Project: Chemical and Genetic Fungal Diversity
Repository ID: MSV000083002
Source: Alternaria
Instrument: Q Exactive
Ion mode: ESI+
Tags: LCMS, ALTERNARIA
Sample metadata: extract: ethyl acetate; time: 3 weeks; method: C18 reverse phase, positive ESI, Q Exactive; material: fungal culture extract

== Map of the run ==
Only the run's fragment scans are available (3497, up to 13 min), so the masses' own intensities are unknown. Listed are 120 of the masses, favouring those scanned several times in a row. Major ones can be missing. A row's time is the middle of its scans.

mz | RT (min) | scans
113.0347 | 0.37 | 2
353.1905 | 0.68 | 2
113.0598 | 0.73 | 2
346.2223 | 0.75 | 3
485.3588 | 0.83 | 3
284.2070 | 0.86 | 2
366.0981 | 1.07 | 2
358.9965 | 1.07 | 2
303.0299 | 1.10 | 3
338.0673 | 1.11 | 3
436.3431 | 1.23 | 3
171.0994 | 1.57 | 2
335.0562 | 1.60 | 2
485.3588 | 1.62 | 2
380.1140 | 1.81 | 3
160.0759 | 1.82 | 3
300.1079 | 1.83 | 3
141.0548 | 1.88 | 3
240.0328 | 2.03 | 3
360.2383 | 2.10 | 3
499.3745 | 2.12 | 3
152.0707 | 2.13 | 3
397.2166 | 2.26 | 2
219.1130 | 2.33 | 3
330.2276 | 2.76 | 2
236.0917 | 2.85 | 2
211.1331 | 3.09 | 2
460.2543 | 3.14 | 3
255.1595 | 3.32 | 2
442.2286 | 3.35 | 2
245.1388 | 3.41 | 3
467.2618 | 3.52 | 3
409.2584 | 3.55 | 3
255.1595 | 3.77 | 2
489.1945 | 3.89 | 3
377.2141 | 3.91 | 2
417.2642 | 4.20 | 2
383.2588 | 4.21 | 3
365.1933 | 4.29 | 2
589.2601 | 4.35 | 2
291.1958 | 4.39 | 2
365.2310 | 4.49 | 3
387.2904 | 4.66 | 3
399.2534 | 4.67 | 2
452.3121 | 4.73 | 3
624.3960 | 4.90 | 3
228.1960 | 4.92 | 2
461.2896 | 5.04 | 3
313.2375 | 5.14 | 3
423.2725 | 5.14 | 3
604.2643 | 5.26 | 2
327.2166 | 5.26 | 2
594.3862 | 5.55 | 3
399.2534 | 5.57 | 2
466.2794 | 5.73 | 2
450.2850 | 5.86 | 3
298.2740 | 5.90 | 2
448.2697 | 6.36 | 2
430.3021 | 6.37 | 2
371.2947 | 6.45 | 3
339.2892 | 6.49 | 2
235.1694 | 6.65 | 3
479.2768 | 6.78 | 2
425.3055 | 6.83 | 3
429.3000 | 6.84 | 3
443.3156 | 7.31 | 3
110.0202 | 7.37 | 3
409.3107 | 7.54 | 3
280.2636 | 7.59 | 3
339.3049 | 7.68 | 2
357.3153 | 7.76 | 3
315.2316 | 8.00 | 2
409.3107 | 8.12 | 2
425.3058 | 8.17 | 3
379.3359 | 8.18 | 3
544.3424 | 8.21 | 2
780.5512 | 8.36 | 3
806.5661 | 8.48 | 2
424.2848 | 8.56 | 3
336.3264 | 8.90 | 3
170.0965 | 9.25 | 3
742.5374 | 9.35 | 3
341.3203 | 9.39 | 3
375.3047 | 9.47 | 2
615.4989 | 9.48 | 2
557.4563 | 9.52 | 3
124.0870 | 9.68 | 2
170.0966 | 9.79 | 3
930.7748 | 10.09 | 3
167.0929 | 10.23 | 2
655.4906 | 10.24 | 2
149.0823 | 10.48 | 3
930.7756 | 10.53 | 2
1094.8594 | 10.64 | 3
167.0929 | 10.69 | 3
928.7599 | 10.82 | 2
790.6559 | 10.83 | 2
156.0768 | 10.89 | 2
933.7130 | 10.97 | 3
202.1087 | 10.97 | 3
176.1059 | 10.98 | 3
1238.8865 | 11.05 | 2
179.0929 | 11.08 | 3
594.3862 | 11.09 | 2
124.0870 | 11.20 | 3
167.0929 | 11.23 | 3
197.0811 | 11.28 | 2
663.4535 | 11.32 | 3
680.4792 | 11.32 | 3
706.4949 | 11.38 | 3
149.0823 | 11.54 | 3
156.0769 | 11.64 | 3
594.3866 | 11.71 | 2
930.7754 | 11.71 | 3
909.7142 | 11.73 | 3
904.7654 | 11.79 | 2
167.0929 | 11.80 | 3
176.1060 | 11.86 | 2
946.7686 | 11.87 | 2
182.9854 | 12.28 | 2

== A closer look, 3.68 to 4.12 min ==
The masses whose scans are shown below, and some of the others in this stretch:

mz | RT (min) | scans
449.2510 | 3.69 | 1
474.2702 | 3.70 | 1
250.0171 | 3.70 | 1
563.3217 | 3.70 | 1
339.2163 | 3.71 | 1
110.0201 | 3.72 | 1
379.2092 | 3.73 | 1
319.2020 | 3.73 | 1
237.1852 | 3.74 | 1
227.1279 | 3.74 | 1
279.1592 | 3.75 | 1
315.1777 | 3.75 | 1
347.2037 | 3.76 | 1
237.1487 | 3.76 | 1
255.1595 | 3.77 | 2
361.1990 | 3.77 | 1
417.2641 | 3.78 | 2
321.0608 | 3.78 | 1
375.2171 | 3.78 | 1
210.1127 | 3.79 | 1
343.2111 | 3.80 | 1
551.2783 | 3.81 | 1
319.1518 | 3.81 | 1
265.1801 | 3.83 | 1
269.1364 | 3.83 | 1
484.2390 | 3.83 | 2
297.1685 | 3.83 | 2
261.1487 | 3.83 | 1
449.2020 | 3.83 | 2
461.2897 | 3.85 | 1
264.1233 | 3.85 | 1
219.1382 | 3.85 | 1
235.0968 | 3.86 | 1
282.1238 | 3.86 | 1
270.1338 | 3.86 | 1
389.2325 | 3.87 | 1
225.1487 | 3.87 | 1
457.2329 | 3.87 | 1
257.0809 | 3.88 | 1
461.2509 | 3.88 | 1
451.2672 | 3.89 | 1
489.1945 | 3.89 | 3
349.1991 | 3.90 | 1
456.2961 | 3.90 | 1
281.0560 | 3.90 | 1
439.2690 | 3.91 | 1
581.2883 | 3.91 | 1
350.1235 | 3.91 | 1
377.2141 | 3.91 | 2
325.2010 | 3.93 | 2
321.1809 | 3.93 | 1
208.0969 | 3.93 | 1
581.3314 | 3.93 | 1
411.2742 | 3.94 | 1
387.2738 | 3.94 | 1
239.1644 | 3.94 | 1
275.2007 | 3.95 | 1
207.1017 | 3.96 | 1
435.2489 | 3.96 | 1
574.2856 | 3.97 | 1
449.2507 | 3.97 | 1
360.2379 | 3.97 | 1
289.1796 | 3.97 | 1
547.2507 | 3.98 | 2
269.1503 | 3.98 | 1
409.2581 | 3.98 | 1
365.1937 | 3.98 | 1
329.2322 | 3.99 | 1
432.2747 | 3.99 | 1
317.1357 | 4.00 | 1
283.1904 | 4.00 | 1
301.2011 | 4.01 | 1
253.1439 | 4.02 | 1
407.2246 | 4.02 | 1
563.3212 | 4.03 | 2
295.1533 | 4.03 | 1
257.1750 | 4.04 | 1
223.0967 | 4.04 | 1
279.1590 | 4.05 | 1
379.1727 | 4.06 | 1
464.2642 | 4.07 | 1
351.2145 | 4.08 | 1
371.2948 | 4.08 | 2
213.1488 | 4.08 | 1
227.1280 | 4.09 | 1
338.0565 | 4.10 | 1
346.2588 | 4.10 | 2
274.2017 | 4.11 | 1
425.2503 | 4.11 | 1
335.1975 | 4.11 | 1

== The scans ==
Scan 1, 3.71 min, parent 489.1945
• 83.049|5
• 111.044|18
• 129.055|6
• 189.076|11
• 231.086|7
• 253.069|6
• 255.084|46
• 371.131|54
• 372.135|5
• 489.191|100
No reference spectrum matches. Ranked ion formulas (unconfirmed): C20H34NaO12+, score 0.44; C26H33O7S+, score 0.24. Low-mass fragments fit 129.055 C6H9O3+, 111.044 C6H7O2+, 83.049 C5H7O+.

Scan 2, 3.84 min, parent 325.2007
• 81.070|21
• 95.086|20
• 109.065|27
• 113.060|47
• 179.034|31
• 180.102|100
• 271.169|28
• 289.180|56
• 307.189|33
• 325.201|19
C18H29O5+; most likely C18H28O5 as [M+H]+. No structure assigned. (p = 0.80).
Peak formulas, by exact mass: 325.201 C18H29O5+ (precursor); 289.180 C18H25O3+; 271.169 C18H23O2+; 113.060 C6H9O2+; 109.065 C7H9O+; 95.086 C7H11+; 81.070 C6H9+

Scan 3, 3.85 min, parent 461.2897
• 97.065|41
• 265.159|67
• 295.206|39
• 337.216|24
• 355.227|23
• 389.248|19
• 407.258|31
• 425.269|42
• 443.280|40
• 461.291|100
C27H41O6+; most likely C27H40O6 as [M+H]+. No structure assigned. (p = 0.82).
Peak formulas, by exact mass: 461.291 C27H41O6+ (precursor); 443.280 C27H39O5+; 425.269 C27H37O4+; 407.258 C27H35O3+; 389.248 C27H33O2+; 355.227 C23H31O3+; 295.206 C21H27O+; 97.065 C6H9O+

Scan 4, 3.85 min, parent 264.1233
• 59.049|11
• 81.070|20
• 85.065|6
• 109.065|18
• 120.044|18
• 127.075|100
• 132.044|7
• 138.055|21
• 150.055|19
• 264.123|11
Ion formula C14H18NO4+; adduct and structure open. (p = 0.99).
Peak formulas, by exact mass: 264.123 C14H18NO4+ (precursor); 150.055 C8H8NO2+; 138.055 C7H8NO2+; 132.044 C8H6NO+; 127.075 C7H11O2+; 120.044 C7H6NO+; 109.065 C7H9O+; 85.065 C5H9O+; 81.070 C6H9+; 59.049 C3H7O+

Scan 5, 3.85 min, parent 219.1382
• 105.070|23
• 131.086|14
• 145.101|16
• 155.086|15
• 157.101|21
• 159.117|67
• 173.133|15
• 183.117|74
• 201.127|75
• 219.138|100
Ion formula C14H19O2+; adduct and structure open. (p = 1.00).
Peak formulas, by exact mass: 219.138 C14H19O2+ (precursor); 201.127 C14H17O+; 183.117 C14H15+; 173.133 C13H17+; 159.117 C12H15+; 157.101 C12H13+; 155.086 C12H11+; 145.101 C11H13+; 131.086 C10H11+; 105.070 C8H9+

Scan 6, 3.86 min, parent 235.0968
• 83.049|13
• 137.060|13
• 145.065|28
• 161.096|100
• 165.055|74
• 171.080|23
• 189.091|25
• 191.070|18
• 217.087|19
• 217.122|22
Ion formula C13H15O4+; adduct and structure open. (p = 1.00).
Peak formulas, by exact mass: 217.087 C13H13O3+; 191.070 C11H11O3+; 189.091 C12H13O2+; 171.080 C12H11O+; 165.055 C9H9O3+; 161.096 C11H13O+; 145.065 C10H9O+; 137.060 C8H9O2+; 83.049 C5H7O+

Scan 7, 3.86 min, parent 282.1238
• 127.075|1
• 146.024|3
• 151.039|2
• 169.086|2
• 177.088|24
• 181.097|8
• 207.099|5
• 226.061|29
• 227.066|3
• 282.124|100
Ion formula probably C16H16N3O2+.

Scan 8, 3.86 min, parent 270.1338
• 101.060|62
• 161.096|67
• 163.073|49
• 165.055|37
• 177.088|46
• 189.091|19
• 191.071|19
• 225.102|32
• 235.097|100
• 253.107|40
C13H20NO5+; most likely C13H16O5 as [M+NH4]+. No structure assigned. (p = 1.00).
Peak formulas, by exact mass: 253.107 C13H17O5+; 235.097 C13H15O4+; 191.071 C11H11O3+; 189.091 C12H13O2+; 165.055 C9H9O3+; 161.096 C11H13O+; 101.060 C5H9O2+

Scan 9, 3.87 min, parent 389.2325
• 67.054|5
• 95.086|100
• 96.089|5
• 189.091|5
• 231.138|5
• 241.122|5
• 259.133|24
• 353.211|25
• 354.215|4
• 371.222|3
Ion formula C23H33O5+; adduct and structure open. (p = 0.99).
Peak formulas, by exact mass: 353.211 C23H29O3+; 259.133 C16H19O3+; 241.122 C16H17O2+; 231.138 C15H19O2+; 189.091 C12H13O2+; 95.086 C7H11+; 67.054 C5H7+

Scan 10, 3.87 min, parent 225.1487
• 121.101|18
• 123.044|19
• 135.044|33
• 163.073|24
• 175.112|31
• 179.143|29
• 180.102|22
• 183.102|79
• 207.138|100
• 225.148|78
Ion formula C13H21O3+; adduct and structure open. (p = 1.00).
Peak formulas, by exact mass: 225.148 C13H21O3+ (precursor); 207.138 C13H19O2+; 183.102 C10H15O3+; 179.143 C12H19O+; 175.112 C12H15O+; 123.044 C7H7O2+

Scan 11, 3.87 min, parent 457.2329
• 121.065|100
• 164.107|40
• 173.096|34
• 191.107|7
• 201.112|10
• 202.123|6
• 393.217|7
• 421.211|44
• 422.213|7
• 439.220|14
Ion formula probably C25H33N2O6+. (p = 0.84).
Peak formulas, by exact mass: 421.211 C25H29N2O4+; 393.217 C24H29N2O3+; 202.123 C13H16NO+; 201.112 C10H17O4+; 191.107 C12H15O2+; 173.096 C12H13O+; 164.107 C10H14NO+; 121.065 C8H9O+

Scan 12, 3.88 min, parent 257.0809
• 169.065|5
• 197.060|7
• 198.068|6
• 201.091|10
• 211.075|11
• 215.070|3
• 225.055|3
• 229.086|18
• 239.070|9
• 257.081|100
Ion formula C15H13O4+; adduct and structure open. (p = 1.00).
Peak formulas, by exact mass: 257.081 C15H13O4+ (precursor); 239.070 C15H11O3+; 229.086 C14H13O3+; 225.055 C14H9O3+; 215.070 C13H11O3+; 211.075 C14H11O2+; 201.091 C13H13O2+; 198.068 C13H10O2+•; 197.060 C13H9O2+; 169.065 C12H9O+

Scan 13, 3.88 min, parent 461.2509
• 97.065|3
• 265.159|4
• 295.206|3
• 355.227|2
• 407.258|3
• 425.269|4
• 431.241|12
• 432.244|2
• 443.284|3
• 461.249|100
Ion formula probably C24H38NaO7+. This scan alone may not settle the call. (p = 0.81).
Peak formulas, by exact mass: 461.249 C24H38NaO7+ (precursor); 431.241 C23H36NaO6+; 355.227 C23H31O3+; 295.206 C21H27O+; 97.065 C6H9O+

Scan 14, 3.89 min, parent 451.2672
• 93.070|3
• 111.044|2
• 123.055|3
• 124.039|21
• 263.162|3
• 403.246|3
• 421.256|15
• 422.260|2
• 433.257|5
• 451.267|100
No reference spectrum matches. Ranked ion formulas (unconfirmed): C21H35N6O5+, score 0.28. Losses from the precursor: H2O to 433.257, CH2O to 421.256. Low-mass fragments fit 124.039 C6H6NO2+, 123.055 C6H7N2O+, 111.044 C6H7O2+, 93.070 C7H9+.

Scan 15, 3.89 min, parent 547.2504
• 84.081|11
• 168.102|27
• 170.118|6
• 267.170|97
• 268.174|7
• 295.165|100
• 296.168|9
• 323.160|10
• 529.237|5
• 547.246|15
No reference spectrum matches. Ranked ion formulas (unconfirmed): C25H43N2O7S2+, score 0.31. Low-mass fragments fit 170.118 C9H16NO2+, 84.081 C5H10N+.

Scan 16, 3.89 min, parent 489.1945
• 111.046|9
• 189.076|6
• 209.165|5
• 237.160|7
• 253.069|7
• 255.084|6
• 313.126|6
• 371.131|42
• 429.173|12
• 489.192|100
C20H34NaO12+; most likely C20H34O12 as [M+Na]+. No structure assigned. (p = 0.99).
Peak formulas, by exact mass: 489.192 C20H34NaO12+ (precursor); 429.173 C18H30NaO10+; 371.131 C15H24NaO9+; 313.126 C13H22NaO7+; 255.084 C10H16NaO6+; 253.069 C10H14NaO6+; 189.076 C8H13O5+

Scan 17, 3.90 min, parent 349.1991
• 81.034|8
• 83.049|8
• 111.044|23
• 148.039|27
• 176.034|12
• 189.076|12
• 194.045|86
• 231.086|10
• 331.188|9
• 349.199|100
Ion formula probably C18H30NaO5+. This scan alone may not settle the call.

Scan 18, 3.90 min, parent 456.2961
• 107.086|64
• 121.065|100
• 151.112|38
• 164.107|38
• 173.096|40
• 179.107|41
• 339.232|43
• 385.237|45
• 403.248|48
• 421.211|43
Ion formula probably C24H42NO7+. (p = 0.61).
Peak formulas, by exact mass: 403.248 C24H35O5+; 385.237 C24H33O4+; 339.232 C23H31O2+; 179.107 C11H15O2+; 173.096 C12H13O+; 164.107 C10H14NO+; 151.112 C10H15O+; 121.065 C8H9O+; 107.086 C8H11+

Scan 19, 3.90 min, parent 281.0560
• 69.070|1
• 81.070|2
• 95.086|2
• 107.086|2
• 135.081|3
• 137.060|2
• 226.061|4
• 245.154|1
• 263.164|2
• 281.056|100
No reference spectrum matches. No formula scored well. Low-mass fragments fit 137.060 C8H9O2+, 135.081 C9H11O+, 107.086 C8H11+, 95.086 C7H11+, 81.070 C6H9+, 69.070 C5H9+.

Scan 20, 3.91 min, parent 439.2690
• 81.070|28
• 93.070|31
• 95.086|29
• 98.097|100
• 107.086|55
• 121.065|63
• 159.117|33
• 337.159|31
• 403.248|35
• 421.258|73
Ion formula probably C24H39O7+. (p = 0.75).
Peak formulas, by exact mass: 421.258 C24H37O6+; 403.248 C24H35O5+; 159.117 C12H15+; 121.065 C8H9O+; 107.086 C8H11+; 95.086 C7H11+; 93.070 C7H9+; 81.070 C6H9+

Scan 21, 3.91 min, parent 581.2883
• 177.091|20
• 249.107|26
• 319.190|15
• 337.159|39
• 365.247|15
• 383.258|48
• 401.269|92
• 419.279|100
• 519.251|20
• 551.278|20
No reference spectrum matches. No formula scored well. Losses from the precursor: CH2O to 551.278.

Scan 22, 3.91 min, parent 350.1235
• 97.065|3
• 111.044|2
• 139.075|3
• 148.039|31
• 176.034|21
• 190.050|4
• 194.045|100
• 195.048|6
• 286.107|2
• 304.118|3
Ion formula C17H20NO7+; adduct and structure open. (p = 0.98).
Peak formulas, by exact mass: 194.045 C9H8NO4+; 190.050 C10H8NO3+; 176.034 C9H6NO3+; 148.039 C8H6NO2+

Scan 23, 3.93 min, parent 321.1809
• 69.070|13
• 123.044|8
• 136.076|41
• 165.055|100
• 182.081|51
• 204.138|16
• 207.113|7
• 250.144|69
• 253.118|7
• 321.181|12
C17H25N2O4+; most likely C17H24N2O4 as [M+H]+. No structure assigned. (p = 0.78).
Chance of each structure for C17H24N2O4 [M+H]+: CC(C)=CCOc1ccc(CC(NC(=O)C(C)N)C(=O)O)cc1 (in silico) (0.15); not listed (0.85)
Peak formulas, by exact mass: 321.181 C17H25N2O4+ (precursor); 253.118 C12H17N2O4+; 250.144 C14H20NO3+; 207.113 C11H15N2O2+; 204.138 C13H18NO+; 182.081 C9H12NO3+; 165.055 C9H9O3+; 136.076 C8H10NO+; 123.044 C7H7O2+; 69.070 C5H9+

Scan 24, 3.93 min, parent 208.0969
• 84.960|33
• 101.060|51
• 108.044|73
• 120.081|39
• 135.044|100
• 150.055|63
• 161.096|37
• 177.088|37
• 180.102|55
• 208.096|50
Ion formula C11H14NO3+; adduct and structure open. (p = 0.98).
Peak formulas, by exact mass: 208.096 C11H14NO3+ (precursor); 180.102 C10H14NO2+; 150.055 C8H8NO2+; 135.044 C8H7O2+; 120.081 C8H10N+; 108.044 C6H6NO+; 101.060 C5H9O2+

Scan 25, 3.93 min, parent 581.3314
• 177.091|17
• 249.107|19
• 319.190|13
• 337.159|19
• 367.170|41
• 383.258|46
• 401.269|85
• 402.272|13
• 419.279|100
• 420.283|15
Ion formula C31H49O10+; adduct and structure open. (p = 0.96).
Peak formulas, by exact mass: 419.279 C25H39O5+; 401.269 C25H37O4+; 383.258 C25H35O3+; 319.190 C19H27O4+; 177.091 C11H13O2+

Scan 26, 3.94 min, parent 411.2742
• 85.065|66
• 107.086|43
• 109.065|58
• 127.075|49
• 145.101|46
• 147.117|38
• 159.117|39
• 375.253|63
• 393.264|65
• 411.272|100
Ion formula C23H39O6+; adduct and structure open. (p = 0.99).
Peak formulas, by exact mass: 411.272 C23H39O6+ (precursor); 393.264 C23H37O5+; 375.253 C23H35O4+; 159.117 C12H15+; 147.117 C11H15+; 145.101 C11H13+; 127.075 C7H11O2+; 109.065 C7H9O+; 107.086 C8H11+; 85.065 C5H9O+

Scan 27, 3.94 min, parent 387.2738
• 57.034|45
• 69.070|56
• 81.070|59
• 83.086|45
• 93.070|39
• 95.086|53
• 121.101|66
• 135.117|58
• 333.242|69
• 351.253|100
C21H39O6+; most likely C21H38O6 as [M+H]+. No structure assigned. (p = 0.87).
Peak formulas, by exact mass: 351.253 C21H35O4+; 333.242 C21H33O3+; 135.117 C10H15+; 95.086 C7H11+; 93.070 C7H9+; 83.086 C6H11+; 81.070 C6H9+; 69.070 C5H9+; 57.034 C3H5O+

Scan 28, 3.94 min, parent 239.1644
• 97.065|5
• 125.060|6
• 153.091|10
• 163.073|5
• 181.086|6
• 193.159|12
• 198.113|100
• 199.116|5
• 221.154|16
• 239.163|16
Ion formula probably C14H23O3+. Some main peaks are unassigned, so the spectrum may be mixed.

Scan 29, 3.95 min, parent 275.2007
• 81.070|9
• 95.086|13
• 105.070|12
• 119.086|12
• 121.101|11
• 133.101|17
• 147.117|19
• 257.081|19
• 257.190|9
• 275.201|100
Ion formula C18H27O2+; adduct and structure open. (p = 1.00).
Peak formulas, by exact mass: 275.201 C18H27O2+ (precursor); 257.190 C18H25O+; 147.117 C11H15+; 119.086 C9H11+; 105.070 C8H9+; 95.086 C7H11+; 81.070 C6H9+

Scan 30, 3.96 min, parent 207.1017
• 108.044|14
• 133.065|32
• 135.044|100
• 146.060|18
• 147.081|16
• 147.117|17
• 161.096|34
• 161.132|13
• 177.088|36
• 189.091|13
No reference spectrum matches. No formula scored well. Losses from the precursor: H2O to 189.091, CH2O2 to 161.096, C2H4O2 to 147.081. Low-mass fragments fit 147.117 C11H15+.

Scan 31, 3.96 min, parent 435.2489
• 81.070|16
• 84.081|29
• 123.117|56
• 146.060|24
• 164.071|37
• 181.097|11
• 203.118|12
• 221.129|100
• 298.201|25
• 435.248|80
C23H35N2O6+; most likely C23H34N2O6 as [M+H]+. No structure assigned. (p = 0.98).
Peak formulas, by exact mass: 435.248 C23H35N2O6+ (precursor); 298.201 C16H28NO4+; 221.129 C12H17N2O2+; 203.118 C12H15N2O+; 181.097 C9H13N2O2+; 164.071 C9H10NO2+; 146.060 C9H8NO+; 84.081 C5H10N+; 81.070 C6H9+

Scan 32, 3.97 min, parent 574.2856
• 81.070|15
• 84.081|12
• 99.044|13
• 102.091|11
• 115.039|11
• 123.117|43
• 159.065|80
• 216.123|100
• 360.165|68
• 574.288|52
Ion formula probably C27H44NO12+. (p = 0.78).
Peak formulas, by exact mass: 574.288 C27H44NO12+ (precursor); 360.165 C16H26NO8+; 216.123 C10H18NO4+; 159.065 C7H11O4+; 115.039 C5H7O3+; 102.091 C5H12NO+; 99.044 C5H7O2+; 84.081 C5H10N+; 81.070 C6H9+

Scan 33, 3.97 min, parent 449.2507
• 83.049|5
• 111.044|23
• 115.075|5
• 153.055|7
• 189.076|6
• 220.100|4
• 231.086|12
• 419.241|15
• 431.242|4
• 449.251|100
C23H38NaO7+; most likely C23H38O7 as [M+Na]+. No structure assigned. (p = 0.98).
Peak formulas, by exact mass: 449.251 C23H38NaO7+ (precursor); 431.242 C23H36NaO6+; 419.241 C22H36NaO6+; 231.086 C10H15O6+; 189.076 C8H13O5+; 153.055 C8H9O3+; 115.075 C6H11O2+; 111.044 C6H7O2+; 83.049 C5H7O+

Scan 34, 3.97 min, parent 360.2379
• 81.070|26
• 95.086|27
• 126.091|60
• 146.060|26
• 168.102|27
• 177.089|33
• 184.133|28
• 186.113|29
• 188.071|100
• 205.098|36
Ion formula C18H34NO6+; adduct and structure open. This ion alone may not settle the call. (p = 0.96).
Peak formulas, by exact mass: 188.071 C11H10NO2+; 186.113 C9H16NO3+; 184.133 C10H18NO2+; 168.102 C9H14NO2+; 95.086 C7H11+; 81.070 C6H9+

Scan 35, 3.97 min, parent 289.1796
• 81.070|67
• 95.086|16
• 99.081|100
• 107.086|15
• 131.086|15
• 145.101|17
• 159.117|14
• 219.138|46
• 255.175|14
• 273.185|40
Elutes with scan 2, and together they fit one molecule, C18H28O5, as [M+H]+ there and [M+H-2H2O]+ here. The ion is then C18H25O3+.
Peak formulas, by exact mass: 219.138 C14H19O2+; 159.117 C12H15+; 145.101 C11H13+; 131.086 C10H11+; 107.086 C8H11+; 99.081 C6H11O+; 95.086 C7H11+; 81.070 C6H9+

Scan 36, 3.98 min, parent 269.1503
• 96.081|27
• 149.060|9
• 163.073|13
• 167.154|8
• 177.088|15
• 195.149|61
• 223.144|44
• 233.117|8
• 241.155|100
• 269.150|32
C13H21N2O4+; most likely C13H20N2O4 as [M+H]+. No structure assigned. (p = 0.94).
Chance of each structure for C13H20N2O4 [M+H]+: Gramipiperazine B, CCC(C)C1NC(=O)C2CCCC(C(=O)O)N2C1=O (0.25); CC(C)CC1NC(=O)C2CCCC(C(=O)O)N2C1=O (in silico) (0.03); not listed (0.72)
Peak formulas, by exact mass: 269.150 C13H21N2O4+ (precursor); 241.155 C12H21N2O3+; 223.144 C12H19N2O2+; 195.149 C11H19N2O+; 167.154 C10H19N2+; 149.060 C9H9O2+; 96.081 C6H10N+

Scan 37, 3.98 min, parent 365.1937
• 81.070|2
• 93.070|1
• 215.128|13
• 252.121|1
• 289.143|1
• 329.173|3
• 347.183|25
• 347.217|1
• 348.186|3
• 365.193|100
C18H30NaO6+; most likely C18H30O6 as [M+Na]+. No structure assigned. (p = 0.99).
Chance of each structure for C18H30O6 [M+Na]+: 2,3-Dinor-TXB2 (LMFA03030003), CCCCCC(O)C=CC1OC(O)CC(O)C1CC=CCC(=O)O (0.06); CCC(C=CC1C2CC(OO2)C1CCCCCCCC(=O)O)OO (0.04); not listed (0.90)
Peak formulas, by exact mass: 365.193 C18H30NaO6+ (precursor); 347.183 C18H28NaO5+; 215.128 C11H19O4+; 93.070 C7H9+; 81.070 C6H9+

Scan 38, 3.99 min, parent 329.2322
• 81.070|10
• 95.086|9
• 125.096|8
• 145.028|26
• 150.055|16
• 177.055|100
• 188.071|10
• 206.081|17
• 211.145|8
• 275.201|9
Ion formula probably C18H33O5+.

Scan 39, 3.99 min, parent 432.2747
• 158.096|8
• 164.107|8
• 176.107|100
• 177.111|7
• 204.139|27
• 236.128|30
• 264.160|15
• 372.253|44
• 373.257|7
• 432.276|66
Ion formula probably C25H38NO5+. (p = 0.83).
Peak formulas, by exact mass: 432.276 C25H38NO5+ (precursor); 372.253 C23H34NO3+; 264.160 C15H22NO3+; 236.128 C13H18NO3+; 204.139 C13H18NO+; 176.107 C11H14NO+; 164.107 C10H14NO+; 158.096 C11H12N+

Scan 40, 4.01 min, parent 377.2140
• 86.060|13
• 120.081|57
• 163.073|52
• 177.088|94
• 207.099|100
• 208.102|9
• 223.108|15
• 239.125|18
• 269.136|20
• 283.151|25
C14H28N6O6, [M+H]+: COCN(CO)c1nc(N(COC)COC)nc(N(COC)COC)n1 or an isomer (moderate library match).
Peak formulas, by exact mass: 283.151 C11H19N6O3+; 207.099 C8H11N6O+; 177.088 C7H9N6+; 163.073 C6H7N6+

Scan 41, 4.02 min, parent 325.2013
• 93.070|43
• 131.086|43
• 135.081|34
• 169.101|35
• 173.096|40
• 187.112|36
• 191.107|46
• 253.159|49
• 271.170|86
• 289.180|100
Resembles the [M+H]+ spectrum of Verrucarol (CC1=CC2OC3CC(O)C(C)(C2(CO)CC1)C31CO1, m/z 267.1591); the precursor differs by +C3H6O. (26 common, 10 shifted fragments) Ion C18H29O5+, neutral C18H28O5. Treat the relationship as a lead only.
Peak formulas, by exact mass: 289.180 C18H25O3+; 271.170 C18H23O2+; 253.159 C18H21O+; 191.107 C12H15O2+; 173.096 C12H13O+; 169.101 C13H13+; 135.081 C9H11O+; 131.086 C10H11+; 93.070 C7H9+

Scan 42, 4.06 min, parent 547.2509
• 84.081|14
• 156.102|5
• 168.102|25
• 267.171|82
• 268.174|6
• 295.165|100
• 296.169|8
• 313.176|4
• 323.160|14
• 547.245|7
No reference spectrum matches. Ranked ion formulas (unconfirmed): C24H39N2O12+, score 0.58; C25H43N2O7S2+, score 0.36. Assuming C24H39N2O12+: fragment formulas: 323.160 C16H23N2O5+, 295.165 C15H23N2O4+, 267.171 C14H23N2O3+, 168.102 C9H14NO2+, 156.102 C8H14NO2+, 84.081 C5H10N+.

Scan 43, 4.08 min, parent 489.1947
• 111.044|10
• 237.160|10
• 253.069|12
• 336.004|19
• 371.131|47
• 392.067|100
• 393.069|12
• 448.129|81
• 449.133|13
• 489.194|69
Ion formula C20H34NaO12+; adduct and structure open. This scan alone may not settle the call. Some main peaks are unassigned, so the spectrum may be mixed.

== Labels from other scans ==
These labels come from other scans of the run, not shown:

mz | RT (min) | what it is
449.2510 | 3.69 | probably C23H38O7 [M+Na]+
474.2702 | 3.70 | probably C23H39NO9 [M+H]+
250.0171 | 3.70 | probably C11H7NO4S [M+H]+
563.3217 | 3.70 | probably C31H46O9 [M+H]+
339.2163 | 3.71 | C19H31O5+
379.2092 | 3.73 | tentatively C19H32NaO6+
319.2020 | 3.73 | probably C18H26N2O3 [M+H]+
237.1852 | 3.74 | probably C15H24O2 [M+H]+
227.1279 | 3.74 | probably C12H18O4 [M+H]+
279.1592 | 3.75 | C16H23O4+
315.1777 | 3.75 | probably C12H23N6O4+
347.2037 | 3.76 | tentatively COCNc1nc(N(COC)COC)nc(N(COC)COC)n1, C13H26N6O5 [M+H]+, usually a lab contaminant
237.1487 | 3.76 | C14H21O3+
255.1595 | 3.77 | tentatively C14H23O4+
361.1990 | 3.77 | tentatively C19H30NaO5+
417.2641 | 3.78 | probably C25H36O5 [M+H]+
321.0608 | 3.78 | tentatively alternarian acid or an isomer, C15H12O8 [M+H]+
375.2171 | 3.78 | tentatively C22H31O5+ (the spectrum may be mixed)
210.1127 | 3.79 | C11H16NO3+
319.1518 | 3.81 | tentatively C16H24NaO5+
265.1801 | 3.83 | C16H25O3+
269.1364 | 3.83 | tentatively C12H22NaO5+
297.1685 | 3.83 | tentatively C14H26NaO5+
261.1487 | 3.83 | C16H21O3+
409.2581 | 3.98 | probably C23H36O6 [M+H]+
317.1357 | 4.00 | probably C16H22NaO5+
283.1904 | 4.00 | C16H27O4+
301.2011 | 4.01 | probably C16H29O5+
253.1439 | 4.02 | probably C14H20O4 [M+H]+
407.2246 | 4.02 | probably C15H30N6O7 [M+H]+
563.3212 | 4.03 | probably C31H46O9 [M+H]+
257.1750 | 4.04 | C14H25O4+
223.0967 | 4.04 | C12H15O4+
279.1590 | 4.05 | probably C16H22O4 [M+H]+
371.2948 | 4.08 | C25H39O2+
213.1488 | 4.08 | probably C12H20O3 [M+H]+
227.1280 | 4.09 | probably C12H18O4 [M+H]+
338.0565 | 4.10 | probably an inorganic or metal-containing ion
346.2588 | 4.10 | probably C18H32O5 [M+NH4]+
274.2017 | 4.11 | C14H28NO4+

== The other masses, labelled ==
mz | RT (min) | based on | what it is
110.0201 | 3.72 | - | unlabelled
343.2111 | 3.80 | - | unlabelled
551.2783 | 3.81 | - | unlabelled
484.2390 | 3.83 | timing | probably [M+NH4]+ of the molecule that gives 489.1945 (C20H34O12)
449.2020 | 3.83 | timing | probably [M+H-H2O]+ of the molecule that gives 489.1945 (C20H34O12)
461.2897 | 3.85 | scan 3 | probably C27H40O6 [M+H]+
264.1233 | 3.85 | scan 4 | C14H18NO4+
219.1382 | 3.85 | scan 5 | C14H19O2+
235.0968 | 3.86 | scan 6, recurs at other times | C13H15O4+ (perhaps background, or a peak's tail)
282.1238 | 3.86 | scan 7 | tentatively C16H16N3O2+
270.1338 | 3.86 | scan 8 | probably C13H16O5 [M+NH4]+
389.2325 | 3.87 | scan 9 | C23H33O5+
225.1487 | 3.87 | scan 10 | C13H21O3+
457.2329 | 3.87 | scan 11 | tentatively C25H33N2O6+
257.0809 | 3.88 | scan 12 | C15H13O4+
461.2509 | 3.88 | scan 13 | tentatively C24H38NaO7+
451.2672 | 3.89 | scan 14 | unlabelled
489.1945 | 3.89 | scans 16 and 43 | probably C20H34O12 [M+Na]+
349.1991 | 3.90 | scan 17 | tentatively C18H30NaO5+
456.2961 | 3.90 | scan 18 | tentatively C24H42NO7+
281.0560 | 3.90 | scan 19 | unlabelled
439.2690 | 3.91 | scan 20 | tentatively C24H39O7+
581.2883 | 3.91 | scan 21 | unlabelled
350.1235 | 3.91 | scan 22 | C17H20NO7+
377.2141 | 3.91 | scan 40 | tentatively COCN(CO)c1nc(N(COC)COC)nc(N(COC)COC)n1 or an isomer, C14H28N6O6 [M+H]+, usually a lab contaminant
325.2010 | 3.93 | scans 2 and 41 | probably C18H28O5 [M+H]+
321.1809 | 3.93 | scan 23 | probably C17H24N2O4 [M+H]+
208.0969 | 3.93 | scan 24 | C11H14NO3+
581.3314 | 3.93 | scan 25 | C31H49O10+
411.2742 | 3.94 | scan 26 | C23H39O6+
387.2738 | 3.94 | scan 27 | probably C21H38O6 [M+H]+
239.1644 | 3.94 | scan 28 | tentatively C14H23O3+ (the spectrum may be mixed)
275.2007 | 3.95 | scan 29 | C18H27O2+
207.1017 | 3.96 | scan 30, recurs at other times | unlabelled (perhaps background, or a peak's tail)
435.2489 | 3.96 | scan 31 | probably C23H34N2O6 [M+H]+
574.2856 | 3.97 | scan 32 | tentatively C27H44NO12+
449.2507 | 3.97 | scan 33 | probably C23H38O7 [M+Na]+
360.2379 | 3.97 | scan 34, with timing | probably [M+NH4]+ of the molecule that gives 365.1937 (C18H30O6)
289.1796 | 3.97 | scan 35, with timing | probably [M+H-2H2O]+ of the molecule that gives 325.2010 (C18H28O5)
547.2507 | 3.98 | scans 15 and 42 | unlabelled
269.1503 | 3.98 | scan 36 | probably C13H20N2O4 [M+H]+
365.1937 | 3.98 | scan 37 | probably C18H30O6 [M+Na]+
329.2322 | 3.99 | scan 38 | tentatively C18H33O5+
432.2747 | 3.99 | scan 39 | tentatively C25H38NO5+
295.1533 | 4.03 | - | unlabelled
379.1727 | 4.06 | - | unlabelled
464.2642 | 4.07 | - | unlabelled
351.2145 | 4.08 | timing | probably [M+Na]+ of the molecule that gives 346.2588 (C18H32O5)
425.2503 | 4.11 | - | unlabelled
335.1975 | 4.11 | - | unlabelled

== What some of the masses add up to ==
- At 3.89 min, 3 masses probably come from one molecule, C20H34O12: 489.1945 [M+Na]+, 484.2390 [M+NH4]+ and 449.2020 [M+H-H2O]+.
- At 3.93 min, 2 masses probably come from one molecule, C18H28O5: 325.2010 [M+H]+ and 289.1796 [M+H-2H2O]+.
- At 3.98 min, 2 masses probably come from one molecule, C18H30O6: 365.1937 [M+Na]+ and 360.2379 [M+NH4]+.
- At 4.10 min, 2 masses probably come from one molecule, C18H32O5: 346.2588 [M+NH4]+ and 351.2145 [M+Na]+.